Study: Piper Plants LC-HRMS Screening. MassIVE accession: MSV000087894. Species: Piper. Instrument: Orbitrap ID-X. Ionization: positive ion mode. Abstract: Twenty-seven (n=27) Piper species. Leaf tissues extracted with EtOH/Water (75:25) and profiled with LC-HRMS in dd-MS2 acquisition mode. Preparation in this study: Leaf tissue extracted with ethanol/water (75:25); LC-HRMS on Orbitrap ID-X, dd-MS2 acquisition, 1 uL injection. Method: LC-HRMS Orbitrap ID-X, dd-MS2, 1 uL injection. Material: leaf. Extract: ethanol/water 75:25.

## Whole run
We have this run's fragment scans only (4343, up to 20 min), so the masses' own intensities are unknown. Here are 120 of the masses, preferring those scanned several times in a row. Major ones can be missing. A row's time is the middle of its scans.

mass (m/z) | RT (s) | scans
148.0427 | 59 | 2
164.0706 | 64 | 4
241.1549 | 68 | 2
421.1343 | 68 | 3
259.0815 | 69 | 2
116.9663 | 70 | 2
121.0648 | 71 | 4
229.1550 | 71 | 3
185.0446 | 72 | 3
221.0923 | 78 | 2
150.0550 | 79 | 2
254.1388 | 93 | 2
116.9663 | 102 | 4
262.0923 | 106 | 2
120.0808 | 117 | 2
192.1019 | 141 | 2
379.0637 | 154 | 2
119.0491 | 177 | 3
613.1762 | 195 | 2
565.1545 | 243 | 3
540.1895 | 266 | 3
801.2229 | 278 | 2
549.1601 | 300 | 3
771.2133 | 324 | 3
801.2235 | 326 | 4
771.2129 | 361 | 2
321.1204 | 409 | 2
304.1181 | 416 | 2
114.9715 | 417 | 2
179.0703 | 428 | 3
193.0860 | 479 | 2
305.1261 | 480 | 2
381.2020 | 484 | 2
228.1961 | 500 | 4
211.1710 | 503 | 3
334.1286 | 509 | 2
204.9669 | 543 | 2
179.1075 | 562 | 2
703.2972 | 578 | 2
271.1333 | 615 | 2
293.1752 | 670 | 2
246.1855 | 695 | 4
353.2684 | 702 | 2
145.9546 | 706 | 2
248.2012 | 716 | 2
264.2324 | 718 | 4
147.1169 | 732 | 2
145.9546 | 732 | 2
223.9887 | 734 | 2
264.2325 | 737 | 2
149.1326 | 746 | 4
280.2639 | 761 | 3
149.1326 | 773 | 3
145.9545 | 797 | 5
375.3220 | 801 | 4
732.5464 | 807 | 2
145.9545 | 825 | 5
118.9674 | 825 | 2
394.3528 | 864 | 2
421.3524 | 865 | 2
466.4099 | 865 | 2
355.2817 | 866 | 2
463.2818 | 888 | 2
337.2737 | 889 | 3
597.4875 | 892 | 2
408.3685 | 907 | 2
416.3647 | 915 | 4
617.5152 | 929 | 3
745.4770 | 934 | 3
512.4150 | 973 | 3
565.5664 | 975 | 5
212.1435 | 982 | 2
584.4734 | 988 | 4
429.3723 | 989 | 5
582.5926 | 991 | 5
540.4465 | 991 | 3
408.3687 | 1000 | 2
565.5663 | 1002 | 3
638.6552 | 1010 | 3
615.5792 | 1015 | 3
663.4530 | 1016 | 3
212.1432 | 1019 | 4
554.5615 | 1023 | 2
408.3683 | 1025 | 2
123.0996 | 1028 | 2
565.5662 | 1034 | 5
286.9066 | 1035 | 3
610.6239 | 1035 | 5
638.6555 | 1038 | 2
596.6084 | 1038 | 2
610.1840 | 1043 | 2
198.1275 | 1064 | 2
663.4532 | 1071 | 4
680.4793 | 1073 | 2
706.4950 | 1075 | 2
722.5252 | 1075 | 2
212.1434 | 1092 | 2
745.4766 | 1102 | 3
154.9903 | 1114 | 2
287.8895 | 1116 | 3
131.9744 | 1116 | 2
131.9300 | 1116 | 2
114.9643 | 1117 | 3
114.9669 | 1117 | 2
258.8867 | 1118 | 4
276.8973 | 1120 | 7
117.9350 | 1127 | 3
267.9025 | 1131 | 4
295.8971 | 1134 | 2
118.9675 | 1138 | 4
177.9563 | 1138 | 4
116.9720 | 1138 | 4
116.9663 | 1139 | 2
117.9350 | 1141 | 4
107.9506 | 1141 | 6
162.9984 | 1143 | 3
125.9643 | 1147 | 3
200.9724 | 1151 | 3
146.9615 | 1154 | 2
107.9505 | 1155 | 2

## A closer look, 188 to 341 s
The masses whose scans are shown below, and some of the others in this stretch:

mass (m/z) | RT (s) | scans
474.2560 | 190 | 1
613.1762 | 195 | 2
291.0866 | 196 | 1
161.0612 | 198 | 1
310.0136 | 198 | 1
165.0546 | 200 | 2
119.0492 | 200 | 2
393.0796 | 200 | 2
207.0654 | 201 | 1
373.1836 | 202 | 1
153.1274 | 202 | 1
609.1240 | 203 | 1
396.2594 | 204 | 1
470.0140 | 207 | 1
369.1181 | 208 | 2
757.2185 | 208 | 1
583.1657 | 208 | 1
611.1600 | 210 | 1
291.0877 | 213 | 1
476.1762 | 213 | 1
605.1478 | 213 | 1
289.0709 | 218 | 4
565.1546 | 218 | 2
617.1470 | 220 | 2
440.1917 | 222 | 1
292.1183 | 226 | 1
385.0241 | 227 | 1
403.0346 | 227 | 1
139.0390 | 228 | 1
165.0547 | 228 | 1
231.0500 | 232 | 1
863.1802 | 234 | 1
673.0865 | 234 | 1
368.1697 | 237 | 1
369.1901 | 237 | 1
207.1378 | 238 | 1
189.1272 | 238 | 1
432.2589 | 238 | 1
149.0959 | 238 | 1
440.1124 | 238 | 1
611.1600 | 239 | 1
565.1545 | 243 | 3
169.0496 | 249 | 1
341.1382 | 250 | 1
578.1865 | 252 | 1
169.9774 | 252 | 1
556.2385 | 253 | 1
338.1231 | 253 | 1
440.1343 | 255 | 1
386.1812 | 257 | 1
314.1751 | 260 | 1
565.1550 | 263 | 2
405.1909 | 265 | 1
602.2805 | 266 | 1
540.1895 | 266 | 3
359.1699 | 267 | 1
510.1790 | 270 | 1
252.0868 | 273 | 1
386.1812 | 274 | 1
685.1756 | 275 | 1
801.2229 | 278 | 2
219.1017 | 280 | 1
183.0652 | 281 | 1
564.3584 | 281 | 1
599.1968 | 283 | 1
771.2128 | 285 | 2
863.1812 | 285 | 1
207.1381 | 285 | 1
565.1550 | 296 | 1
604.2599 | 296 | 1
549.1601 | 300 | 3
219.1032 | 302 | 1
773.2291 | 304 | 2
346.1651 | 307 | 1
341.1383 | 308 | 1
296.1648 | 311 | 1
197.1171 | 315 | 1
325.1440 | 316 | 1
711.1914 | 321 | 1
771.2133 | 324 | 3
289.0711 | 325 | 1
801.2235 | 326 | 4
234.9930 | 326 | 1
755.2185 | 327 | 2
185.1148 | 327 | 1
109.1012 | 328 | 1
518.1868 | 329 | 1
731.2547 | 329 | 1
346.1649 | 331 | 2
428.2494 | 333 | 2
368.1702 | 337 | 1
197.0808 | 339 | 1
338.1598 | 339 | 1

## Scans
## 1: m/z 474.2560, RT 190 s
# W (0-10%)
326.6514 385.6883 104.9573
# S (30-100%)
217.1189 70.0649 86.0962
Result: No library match. Formula: undetermined. Low-mass fragments fit 86.0962 C5H12N+, 70.0649 C4H8N+. Possible markers: 86.0962 (leucine or isoleucine immonium), 70.0649 (proline immonium).

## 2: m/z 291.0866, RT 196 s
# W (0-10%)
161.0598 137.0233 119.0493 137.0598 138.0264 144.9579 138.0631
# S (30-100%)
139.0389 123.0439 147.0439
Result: [M+H]+ of epicatechin (C15H14O6); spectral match. Oc1ccc(C2Oc3cc(O)cc(O)c3CC2O)cc1O The spectrum does not separate it from 3`,4,4`,5,7-Pentahydroxyflavan (Oc1cc(O)c2c(c1)OC(c1ccc(O)c(O)c1)CC2O).
Peak formulas, by exact mass: 123.0439 = C7H7O2+ | 139.0389 = C7H7O3+ | 147.0439 = C9H7O2+ | 161.0598 = C10H9O2+

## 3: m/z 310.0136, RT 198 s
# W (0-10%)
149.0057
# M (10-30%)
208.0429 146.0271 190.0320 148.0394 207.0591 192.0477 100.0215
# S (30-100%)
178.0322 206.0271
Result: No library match. Candidate ion formulas, none certain: C11H8N3O6S+, score 0.09.

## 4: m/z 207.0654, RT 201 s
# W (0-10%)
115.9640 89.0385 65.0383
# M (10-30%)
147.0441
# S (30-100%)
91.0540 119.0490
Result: Ion formula C11H11O4+; adduct and structure open. Class: Cinnamic acids and derivatives. May be an in-source fragment.
Peak formulas, by exact mass: 89.0385 = C7H5+ | 91.0540 = C7H7+ | 119.0490 = C8H7O+ | 147.0441 = C9H7O2+

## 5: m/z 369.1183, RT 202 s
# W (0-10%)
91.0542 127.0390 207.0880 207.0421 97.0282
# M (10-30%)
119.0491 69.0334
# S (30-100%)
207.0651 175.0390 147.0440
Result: Ion formula C17H21O9+; adduct and structure open.
Possible structures for C17H22O10 [M+H-H2O]+ (probability): COc1cc(C=CC(=O)OC2C(O)C(O)OC(CO)C2O)cc(OC)c1O 0.06 | Sinapoylhexoside, COc1cc(C=CC(=O)OC2OC(CO)C(O)C(O)C2O)cc(OC)c1O 0.05 | COc1cc(C=CC(=O)OCC2OC(O)C(O)C(O)C2O)cc(OC)c1O 0.04 | none of these 0.85
Peak formulas, by exact mass: 69.0334 = C4H5O+ | 91.0542 = C7H7+ | 119.0491 = C8H7O+ | 127.0390 = C6H7O3+ | 147.0440 = C9H7O2+ | 175.0390 = C10H7O3+ | 207.0651 = C11H11O4+

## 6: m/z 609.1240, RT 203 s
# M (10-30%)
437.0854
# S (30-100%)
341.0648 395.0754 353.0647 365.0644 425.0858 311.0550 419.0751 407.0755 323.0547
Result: Tentative composition C30H25O14+.
Peak formulas, by exact mass: 311.0550 = C17H11O6+ | 323.0547 = C18H11O6+ | 341.0648 = C18H13O7+ | 353.0647 = C19H13O7+ | 365.0644 = C20H13O7+ | 395.0754 = C21H15O8+ | 407.0755 = C22H15O8+ | 419.0751 = C23H15O8+ | 425.0858 = C22H17O9+ | 437.0854 = C23H17O9+

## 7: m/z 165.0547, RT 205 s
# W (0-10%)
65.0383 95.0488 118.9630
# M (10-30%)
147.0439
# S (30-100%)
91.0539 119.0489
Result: Ion formula C9H9O3+; adduct and structure open.
Peak formulas, by exact mass: 65.0383 = C5H5+ | 91.0539 = C7H7+ | 95.0488 = C6H7O+ | 119.0489 = C8H7O+ | 147.0439 = C9H7O2+

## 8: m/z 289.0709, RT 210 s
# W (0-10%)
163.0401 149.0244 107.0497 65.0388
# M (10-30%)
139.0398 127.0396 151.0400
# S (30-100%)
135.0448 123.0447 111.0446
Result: Ion formula C15H13O6+; adduct and structure open. A better scan would help confirm this.

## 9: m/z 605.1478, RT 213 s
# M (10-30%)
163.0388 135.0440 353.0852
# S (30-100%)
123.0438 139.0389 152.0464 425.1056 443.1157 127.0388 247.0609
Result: C26H30NaO15+; most likely C26H30O15 as [M+Na]+. No structure assigned. A better scan would help confirm this.
Possible structures for C26H30O15 [M+Na]+ (probability): O=C(CC(=O)c1c(O)c(C2OCC(O)C(O)C2O)c(O)c(C2OC(CO)C(O)C(O)C2O)c1O)c1ccc(O)cc1 0.30 | none of these 0.70
Peak formulas, by exact mass: 123.0438 = C7H7O2+ | 127.0388 = C6H7O3+ | 135.0440 = C8H7O2+ | 139.0389 = C7H7O3+ | 152.0464 = C8H8O3+• | 163.0388 = C9H7O3+ | 353.0852 = C16H17O9+ | 443.1157 = C17H24NaO12+

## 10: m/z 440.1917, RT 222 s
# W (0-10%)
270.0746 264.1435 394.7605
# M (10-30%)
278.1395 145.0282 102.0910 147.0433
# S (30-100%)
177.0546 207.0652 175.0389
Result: Tentative composition C21H30NO9+.
Peak formulas, by exact mass: 145.0282 = C9H5O2+ | 147.0433 = C9H7O2+ | 175.0389 = C10H7O3+ | 177.0546 = C10H9O3+ | 207.0652 = C11H11O4+ | 264.1435 = C11H22NO6+

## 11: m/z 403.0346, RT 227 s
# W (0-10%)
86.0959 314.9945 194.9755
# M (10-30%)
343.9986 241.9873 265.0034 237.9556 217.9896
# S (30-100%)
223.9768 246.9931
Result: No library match. Candidate ion formulas, none certain: C10H12N4NaO12+, score 0.31. Low-mass fragments fit 86.0959 C5H12N+.

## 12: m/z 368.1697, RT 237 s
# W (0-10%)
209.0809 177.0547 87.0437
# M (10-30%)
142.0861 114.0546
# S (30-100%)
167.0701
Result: Ion formula C18H26NO7+; adduct and structure open.
Peak formulas, by exact mass: 114.0546 = C5H8NO2+ | 142.0861 = C7H12NO2+ | 167.0701 = C9H11O3+ | 177.0547 = C10H9O3+ | 209.0809 = C11H13O4+

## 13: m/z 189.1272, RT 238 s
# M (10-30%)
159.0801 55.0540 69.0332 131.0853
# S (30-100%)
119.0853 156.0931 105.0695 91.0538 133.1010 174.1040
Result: Ion formula C13H17O+; adduct and structure open.
Peak formulas, by exact mass: 55.0540 = C4H7+ | 69.0332 = C4H5O+ | 91.0538 = C7H7+ | 105.0695 = C8H9+ | 119.0853 = C9H11+ | 131.0853 = C10H11+ | 133.1010 = C10H13+ | 156.0931 = C12H12+• | 159.0801 = C11H11O+ | 174.1040 = C12H14O+•

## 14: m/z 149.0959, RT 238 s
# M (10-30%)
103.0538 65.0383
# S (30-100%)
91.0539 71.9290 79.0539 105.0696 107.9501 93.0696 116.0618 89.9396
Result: Ion formula C10H13O+; adduct and structure open.
Peak formulas, by exact mass: 65.0383 = C5H5+ | 79.0539 = C6H7+ | 91.0539 = C7H7+ | 93.0696 = C7H9+ | 103.0538 = C8H7+ | 105.0696 = C8H9+ | 116.0618 = C9H8+•

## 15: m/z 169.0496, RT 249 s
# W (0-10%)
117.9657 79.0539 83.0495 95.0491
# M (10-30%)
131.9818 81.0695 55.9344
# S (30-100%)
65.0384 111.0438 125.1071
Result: C8H9O4+; most likely C8H8O4 as [M+H]+. No structure assigned.
Peak formulas, by exact mass: 65.0384 = C5H5+ | 79.0539 = C6H7+ | 81.0695 = C6H9+ | 83.0495 = C5H7O+ | 95.0491 = C6H7O+ | 111.0438 = C6H7O2+

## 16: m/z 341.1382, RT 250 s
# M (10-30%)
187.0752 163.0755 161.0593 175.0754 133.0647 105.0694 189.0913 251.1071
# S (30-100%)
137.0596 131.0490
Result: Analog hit: Secoisolariciresinol | COc1cc(CC(CO)C(CO)Cc2ccc(O)c(OC)c2)ccc1O | [M+H-2H2O]+ | delta +13.9793 | +O -H2. That gives C20H21O5+. The link is tentative.
Peak formulas, by exact mass: 105.0694 = C8H9+ | 131.0490 = C9H7O+ | 133.0647 = C9H9O+ | 137.0596 = C8H9O2+ | 161.0593 = C10H9O2+ | 163.0755 = C10H11O2+ | 175.0754 = C11H11O2+ | 187.0752 = C12H11O2+ | 189.0913 = C12H13O2+

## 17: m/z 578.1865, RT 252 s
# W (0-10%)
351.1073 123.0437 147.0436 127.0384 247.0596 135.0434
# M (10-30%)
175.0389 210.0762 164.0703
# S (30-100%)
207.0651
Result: C27H32NO13+; most likely C27H31NO13 as [M+H]+. No structure assigned.
Peak formulas, by exact mass: 123.0437 = C7H7O2+ | 147.0436 = C9H7O2+ | 164.0703 = C9H10NO2+ | 175.0389 = C10H7O3+ | 207.0651 = C11H11O4+ | 210.0762 = C10H12NO4+ | 351.1073 = C17H19O8+

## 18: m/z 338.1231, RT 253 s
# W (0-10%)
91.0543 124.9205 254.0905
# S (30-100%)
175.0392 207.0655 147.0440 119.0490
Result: Ion formula C16H20NO7+; adduct and structure open.
Peak formulas, by exact mass: 91.0543 = C7H7+ | 119.0490 = C8H7O+ | 147.0440 = C9H7O2+ | 175.0392 = C10H7O3+ | 207.0655 = C11H11O4+

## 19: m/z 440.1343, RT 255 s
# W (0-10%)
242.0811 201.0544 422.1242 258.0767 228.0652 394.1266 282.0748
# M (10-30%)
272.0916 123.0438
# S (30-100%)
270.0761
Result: Ion formula C23H22NO8+; adduct and structure open.
Peak formulas, by exact mass: 123.0438 = C7H7O2+ | 201.0544 = C12H9O3+ | 242.0811 = C14H12NO3+ | 270.0761 = C15H12NO4+ | 272.0916 = C15H14NO4+ | 422.1242 = C23H20NO7+

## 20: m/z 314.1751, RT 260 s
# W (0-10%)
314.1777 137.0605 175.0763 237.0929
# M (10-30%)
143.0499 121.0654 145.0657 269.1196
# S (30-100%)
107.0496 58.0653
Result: Ion formula C19H24NO3+; adduct and structure open. A better scan would help confirm this.
Peak formulas, by exact mass: 58.0653 = C3H8N+ | 107.0496 = C7H7O+ | 121.0654 = C8H9O+ | 314.1777 = precursor

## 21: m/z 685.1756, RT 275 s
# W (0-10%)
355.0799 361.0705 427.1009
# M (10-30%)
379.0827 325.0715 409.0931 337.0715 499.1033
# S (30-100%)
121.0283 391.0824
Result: C33H33O16+; most likely C33H32O16 as [M+H]+. No structure assigned.

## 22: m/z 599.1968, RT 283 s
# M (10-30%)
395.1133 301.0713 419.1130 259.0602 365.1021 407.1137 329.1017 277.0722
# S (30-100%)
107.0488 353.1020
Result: Likely Phloretin + C-Hex, C-Hex, O=C(CCc1ccc(O)cc1)c1c(O)c(C2OC(CO)C(O)C(O)C2O)c(O)c(C2OC(CO)C(O)C(O)C2O)c1O (C27H34O15, [M+H]+). Class: Linear 1,3-diarylpropanoids.
Possible structures for C27H34O15 [M+H]+ (probability): Phloretin + C-Hex, C-Hex, O=C(CCc1ccc(O)cc1)c1c(O)c(C2OC(CO)C(O)C(O)C2O)c(O)c(C2OC(CO)C(O)C(O)C2O)c1O 0.73 | O=C(CCc1cc(C2OC(CO)C(O)C(O)C2O)c(O)c(C2OC(CO)C(O)C(O)C2O)c1)c1c(O)cc(O)cc1O 0.04 | none of these 0.23
Peak formulas, by exact mass: 107.0488 = C7H7O+ hydroxybenzyl | 259.0602 = C14H11O5+ | 329.1017 = C18H17O6+ | 419.1130 = C24H19O7+

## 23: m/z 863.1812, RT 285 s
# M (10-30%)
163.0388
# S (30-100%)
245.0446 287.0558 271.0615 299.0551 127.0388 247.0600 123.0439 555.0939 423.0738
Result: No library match. Formula: undetermined. Low-mass fragments fit 127.0388 C6H7O3+, 123.0439 C7H7O2+.

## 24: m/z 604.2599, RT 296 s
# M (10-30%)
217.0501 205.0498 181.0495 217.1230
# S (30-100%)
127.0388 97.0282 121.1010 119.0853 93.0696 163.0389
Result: Tentative composition C27H42NO14+.
Peak formulas, by exact mass: 93.0696 = C7H9+ | 97.0282 = C5H5O2+ | 119.0853 = C9H11+ | 121.1010 = C9H13+ | 127.0388 = C6H7O3+ | 163.0389 = C9H7O3+ | 181.0495 = C9H9O4+ | 205.0498 = C11H9O4+

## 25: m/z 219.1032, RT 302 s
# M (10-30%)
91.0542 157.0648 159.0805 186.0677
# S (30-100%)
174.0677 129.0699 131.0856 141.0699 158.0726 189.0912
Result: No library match. Formula: undetermined. Mass differences fit CH2O to 189.0912, C2H4O2 to 159.0805. Low-mass fragments fit 141.0699 C11H9+, 131.0856 C10H11+, 129.0699 C10H9+, 91.0542 C7H7+. Possible markers: 91.0542 (benzyl or tropylium).

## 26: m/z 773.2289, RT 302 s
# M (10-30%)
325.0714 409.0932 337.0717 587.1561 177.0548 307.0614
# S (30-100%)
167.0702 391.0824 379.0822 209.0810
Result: C37H41O18+; most likely C37H40O18 as [M+H]+. No structure assigned.

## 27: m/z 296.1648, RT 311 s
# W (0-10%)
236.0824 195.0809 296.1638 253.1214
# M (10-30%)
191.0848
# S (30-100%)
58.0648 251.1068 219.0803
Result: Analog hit: Magnoflorine | COc1ccc2c(c1O)-c1c(O)c(OC)cc3c1C(C2)[N+](C)(C)CC3 | [M]+ | delta -46.0055 | -CH2O2. Ion formula C19H22NO2+. The link is tentative.
Peak formulas, by exact mass: 58.0648 = C3H8N+ | 191.0848 = C15H11+ | 195.0809 = C14H11O+ | 219.0803 = C16H11O+ | 251.1068 = C17H15O2+ | 253.1214 = C17H17O2+ | 296.1638 = precursor

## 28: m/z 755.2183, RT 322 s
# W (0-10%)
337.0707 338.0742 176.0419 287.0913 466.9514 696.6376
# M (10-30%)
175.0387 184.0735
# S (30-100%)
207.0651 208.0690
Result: C37H39O17+; most likely C37H38O17 as [M+H]+. No structure assigned. A better scan would help confirm this.
Peak formulas, by exact mass: 175.0387 = C10H7O3+ | 207.0651 = C11H11O4+ | 287.0913 = C16H15O5+ | 337.0707 = C19H13O6+

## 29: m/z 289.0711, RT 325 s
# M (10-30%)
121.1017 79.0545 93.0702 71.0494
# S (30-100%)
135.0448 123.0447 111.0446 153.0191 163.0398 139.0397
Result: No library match. Formula: undetermined. Low-mass fragments fit 93.0702 C7H9+, 79.0545 C6H7+, 71.0494 C4H7O+.

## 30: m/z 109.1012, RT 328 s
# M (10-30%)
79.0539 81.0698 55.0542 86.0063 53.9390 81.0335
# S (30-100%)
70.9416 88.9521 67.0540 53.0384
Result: Ion formula C8H13+; adduct and structure open. May be an in-source fragment. Much of the strong signal is not assigned to this ion.

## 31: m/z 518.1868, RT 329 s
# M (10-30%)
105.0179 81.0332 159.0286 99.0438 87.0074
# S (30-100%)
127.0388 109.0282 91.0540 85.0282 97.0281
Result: C22H32NO13+; most likely C22H28O13 as [M+NH4]+. No structure assigned.
Peak formulas, by exact mass: 81.0332 = C5H5O+ | 85.0282 = C4H5O2+ | 87.0074 = C3H3O3+ | 91.0540 = C7H7+ | 97.0281 = C5H5O2+ | 99.0438 = C5H7O2+ | 105.0179 = C3H5O4+ | 109.0282 = C6H5O2+ | 127.0388 = C6H7O3+ | 159.0286 = C6H7O5+

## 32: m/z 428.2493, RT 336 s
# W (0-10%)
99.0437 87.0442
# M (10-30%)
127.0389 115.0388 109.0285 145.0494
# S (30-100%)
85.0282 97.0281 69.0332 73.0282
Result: C18H38NO10+; most likely C18H34O10 as [M+NH4]+. No structure assigned.
Possible structures for C18H34O10 [M+NH4]+ (probability): CCCCCCCOC1OC(COC2OCC(O)C(O)C2O)C(O)C(O)C1O (in silico) 0.20 | none of these 0.80
Peak formulas, by exact mass: 69.0332 = C4H5O+ | 73.0282 = C3H5O2+ | 85.0282 = C4H5O2+ | 87.0442 = C4H7O2+ | 97.0281 = C5H5O2+ | 99.0437 = C5H7O2+ | 109.0285 = C6H5O2+ | 115.0388 = C5H7O3+ | 127.0389 = C6H7O3+ | 145.0494 = C6H9O4+

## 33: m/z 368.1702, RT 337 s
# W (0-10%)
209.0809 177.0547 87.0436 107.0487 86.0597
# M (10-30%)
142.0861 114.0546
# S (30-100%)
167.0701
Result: Ion formula C18H26NO7+; adduct and structure open.
Peak formulas, by exact mass: 114.0546 = C5H8NO2+ | 142.0861 = C7H12NO2+ | 167.0701 = C9H11O3+ | 177.0547 = C10H9O3+ | 209.0809 = C11H13O4+

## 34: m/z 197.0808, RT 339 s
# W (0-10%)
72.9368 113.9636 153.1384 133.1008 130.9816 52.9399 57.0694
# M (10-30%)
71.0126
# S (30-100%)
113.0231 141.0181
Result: C10H13O4+; most likely C10H12O4 as [M+H]+. No structure assigned.
Peak formulas, by exact mass: 71.0126 = C3H3O2+ | 113.0231 = C5H5O3+ | 141.0181 = C6H5O4+

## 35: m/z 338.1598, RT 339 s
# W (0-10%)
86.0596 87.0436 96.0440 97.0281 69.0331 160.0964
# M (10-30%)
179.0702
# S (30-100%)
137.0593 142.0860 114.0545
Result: Ion formula C17H24NO6+; adduct and structure open.
Peak formulas, by exact mass: 86.0596 = C4H8NO+ | 114.0545 = C5H8NO2+ | 137.0593 = C8H9O2+ | 142.0860 = C7H12NO2+ | 179.0702 = C10H11O3+

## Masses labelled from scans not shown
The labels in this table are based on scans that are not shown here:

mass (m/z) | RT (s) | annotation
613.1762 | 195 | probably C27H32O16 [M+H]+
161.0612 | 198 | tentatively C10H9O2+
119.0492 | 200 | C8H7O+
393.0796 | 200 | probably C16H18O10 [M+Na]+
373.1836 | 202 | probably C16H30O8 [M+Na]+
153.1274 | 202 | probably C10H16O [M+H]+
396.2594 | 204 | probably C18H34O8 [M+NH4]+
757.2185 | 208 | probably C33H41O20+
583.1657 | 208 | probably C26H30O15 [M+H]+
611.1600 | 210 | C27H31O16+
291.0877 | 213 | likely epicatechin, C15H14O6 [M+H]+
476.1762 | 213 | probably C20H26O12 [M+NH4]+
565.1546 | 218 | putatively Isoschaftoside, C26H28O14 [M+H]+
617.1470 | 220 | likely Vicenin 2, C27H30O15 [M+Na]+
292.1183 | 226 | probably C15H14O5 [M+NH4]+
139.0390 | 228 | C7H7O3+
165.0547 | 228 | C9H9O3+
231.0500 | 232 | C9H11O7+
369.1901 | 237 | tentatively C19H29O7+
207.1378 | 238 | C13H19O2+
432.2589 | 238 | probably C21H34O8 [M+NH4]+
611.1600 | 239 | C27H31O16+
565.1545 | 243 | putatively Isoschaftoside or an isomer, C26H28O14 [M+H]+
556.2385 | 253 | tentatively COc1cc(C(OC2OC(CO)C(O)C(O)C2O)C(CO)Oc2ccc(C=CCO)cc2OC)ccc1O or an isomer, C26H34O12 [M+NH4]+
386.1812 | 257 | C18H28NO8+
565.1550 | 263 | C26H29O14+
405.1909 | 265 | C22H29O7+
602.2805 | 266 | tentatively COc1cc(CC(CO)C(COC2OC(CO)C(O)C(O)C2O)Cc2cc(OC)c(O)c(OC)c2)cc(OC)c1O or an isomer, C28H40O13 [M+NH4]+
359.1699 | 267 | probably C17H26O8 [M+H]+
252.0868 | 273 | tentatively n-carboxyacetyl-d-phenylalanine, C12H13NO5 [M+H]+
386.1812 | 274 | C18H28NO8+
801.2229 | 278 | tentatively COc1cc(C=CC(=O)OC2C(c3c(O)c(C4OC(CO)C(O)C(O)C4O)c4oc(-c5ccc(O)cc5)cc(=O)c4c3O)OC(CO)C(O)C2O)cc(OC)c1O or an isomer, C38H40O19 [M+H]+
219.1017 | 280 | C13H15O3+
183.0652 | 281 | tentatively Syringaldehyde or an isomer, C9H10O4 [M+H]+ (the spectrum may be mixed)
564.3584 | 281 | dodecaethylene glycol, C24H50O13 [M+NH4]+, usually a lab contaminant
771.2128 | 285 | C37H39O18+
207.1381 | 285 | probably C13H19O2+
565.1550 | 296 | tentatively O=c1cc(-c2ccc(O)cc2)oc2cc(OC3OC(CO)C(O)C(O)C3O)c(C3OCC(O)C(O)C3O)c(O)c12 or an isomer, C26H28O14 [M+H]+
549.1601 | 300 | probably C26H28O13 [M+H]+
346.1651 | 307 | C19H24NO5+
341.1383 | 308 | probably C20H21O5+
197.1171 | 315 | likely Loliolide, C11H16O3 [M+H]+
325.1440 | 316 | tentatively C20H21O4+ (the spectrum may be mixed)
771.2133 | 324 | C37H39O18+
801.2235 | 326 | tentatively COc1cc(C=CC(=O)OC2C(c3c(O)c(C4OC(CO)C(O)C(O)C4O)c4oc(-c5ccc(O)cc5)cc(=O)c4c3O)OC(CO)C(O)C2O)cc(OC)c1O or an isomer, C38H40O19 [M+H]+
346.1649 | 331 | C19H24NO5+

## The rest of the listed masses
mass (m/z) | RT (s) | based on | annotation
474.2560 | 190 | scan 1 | unlabelled
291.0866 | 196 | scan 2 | putatively epicatechin or an isomer, C15H14O6 [M+H]+
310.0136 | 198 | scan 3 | unlabelled
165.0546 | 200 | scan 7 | C9H9O3+
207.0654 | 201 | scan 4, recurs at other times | C11H11O4+ (perhaps background, or a peak's tail)
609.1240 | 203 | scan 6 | tentatively C30H25O14+
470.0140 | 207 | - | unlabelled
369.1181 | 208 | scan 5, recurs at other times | C17H21O9+ (perhaps background, or a peak's tail)
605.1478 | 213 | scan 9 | probably C26H30O15 [M+Na]+
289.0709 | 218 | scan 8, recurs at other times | probably C15H13O6+ (perhaps background, or a peak's tail)
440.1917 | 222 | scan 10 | tentatively C21H30NO9+
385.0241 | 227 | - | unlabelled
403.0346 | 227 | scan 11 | unlabelled
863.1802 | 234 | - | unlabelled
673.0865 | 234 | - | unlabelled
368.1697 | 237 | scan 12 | C18H26NO7+
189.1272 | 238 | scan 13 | C13H17O+
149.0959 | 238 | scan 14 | C10H13O+
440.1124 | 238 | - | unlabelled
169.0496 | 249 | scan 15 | probably C8H8O4 [M+H]+
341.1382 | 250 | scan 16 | C20H21O5+
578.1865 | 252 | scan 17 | probably C27H31NO13 [M+H]+
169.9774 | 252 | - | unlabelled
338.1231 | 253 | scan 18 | C16H20NO7+
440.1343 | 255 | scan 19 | C23H22NO8+
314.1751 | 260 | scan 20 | probably C19H24NO3+
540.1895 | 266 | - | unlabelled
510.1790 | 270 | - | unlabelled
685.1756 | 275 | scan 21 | probably C33H32O16 [M+H]+
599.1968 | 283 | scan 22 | likely Phloretin + C-Hex, C-Hex, C27H34O15 [M+H]+
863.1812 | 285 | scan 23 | unlabelled
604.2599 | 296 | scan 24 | tentatively C27H42NO14+
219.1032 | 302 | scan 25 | unlabelled
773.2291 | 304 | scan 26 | probably C37H40O18 [M+H]+
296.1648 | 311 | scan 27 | C19H22NO2+
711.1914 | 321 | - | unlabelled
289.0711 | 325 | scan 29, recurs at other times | unlabelled (perhaps background, or a peak's tail)
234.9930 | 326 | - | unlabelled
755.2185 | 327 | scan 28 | probably C37H38O17 [M+H]+
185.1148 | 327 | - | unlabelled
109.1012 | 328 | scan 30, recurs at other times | probably C8H13+ (the spectrum may be mixed) (perhaps background, or a peak's tail)
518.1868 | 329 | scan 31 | probably C22H28O13 [M+NH4]+
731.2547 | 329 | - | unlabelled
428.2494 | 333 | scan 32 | probably C18H34O10 [M+NH4]+
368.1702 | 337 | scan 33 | C18H26NO7+
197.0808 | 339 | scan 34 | probably C10H12O4 [M+H]+
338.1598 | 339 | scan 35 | C17H24NO6+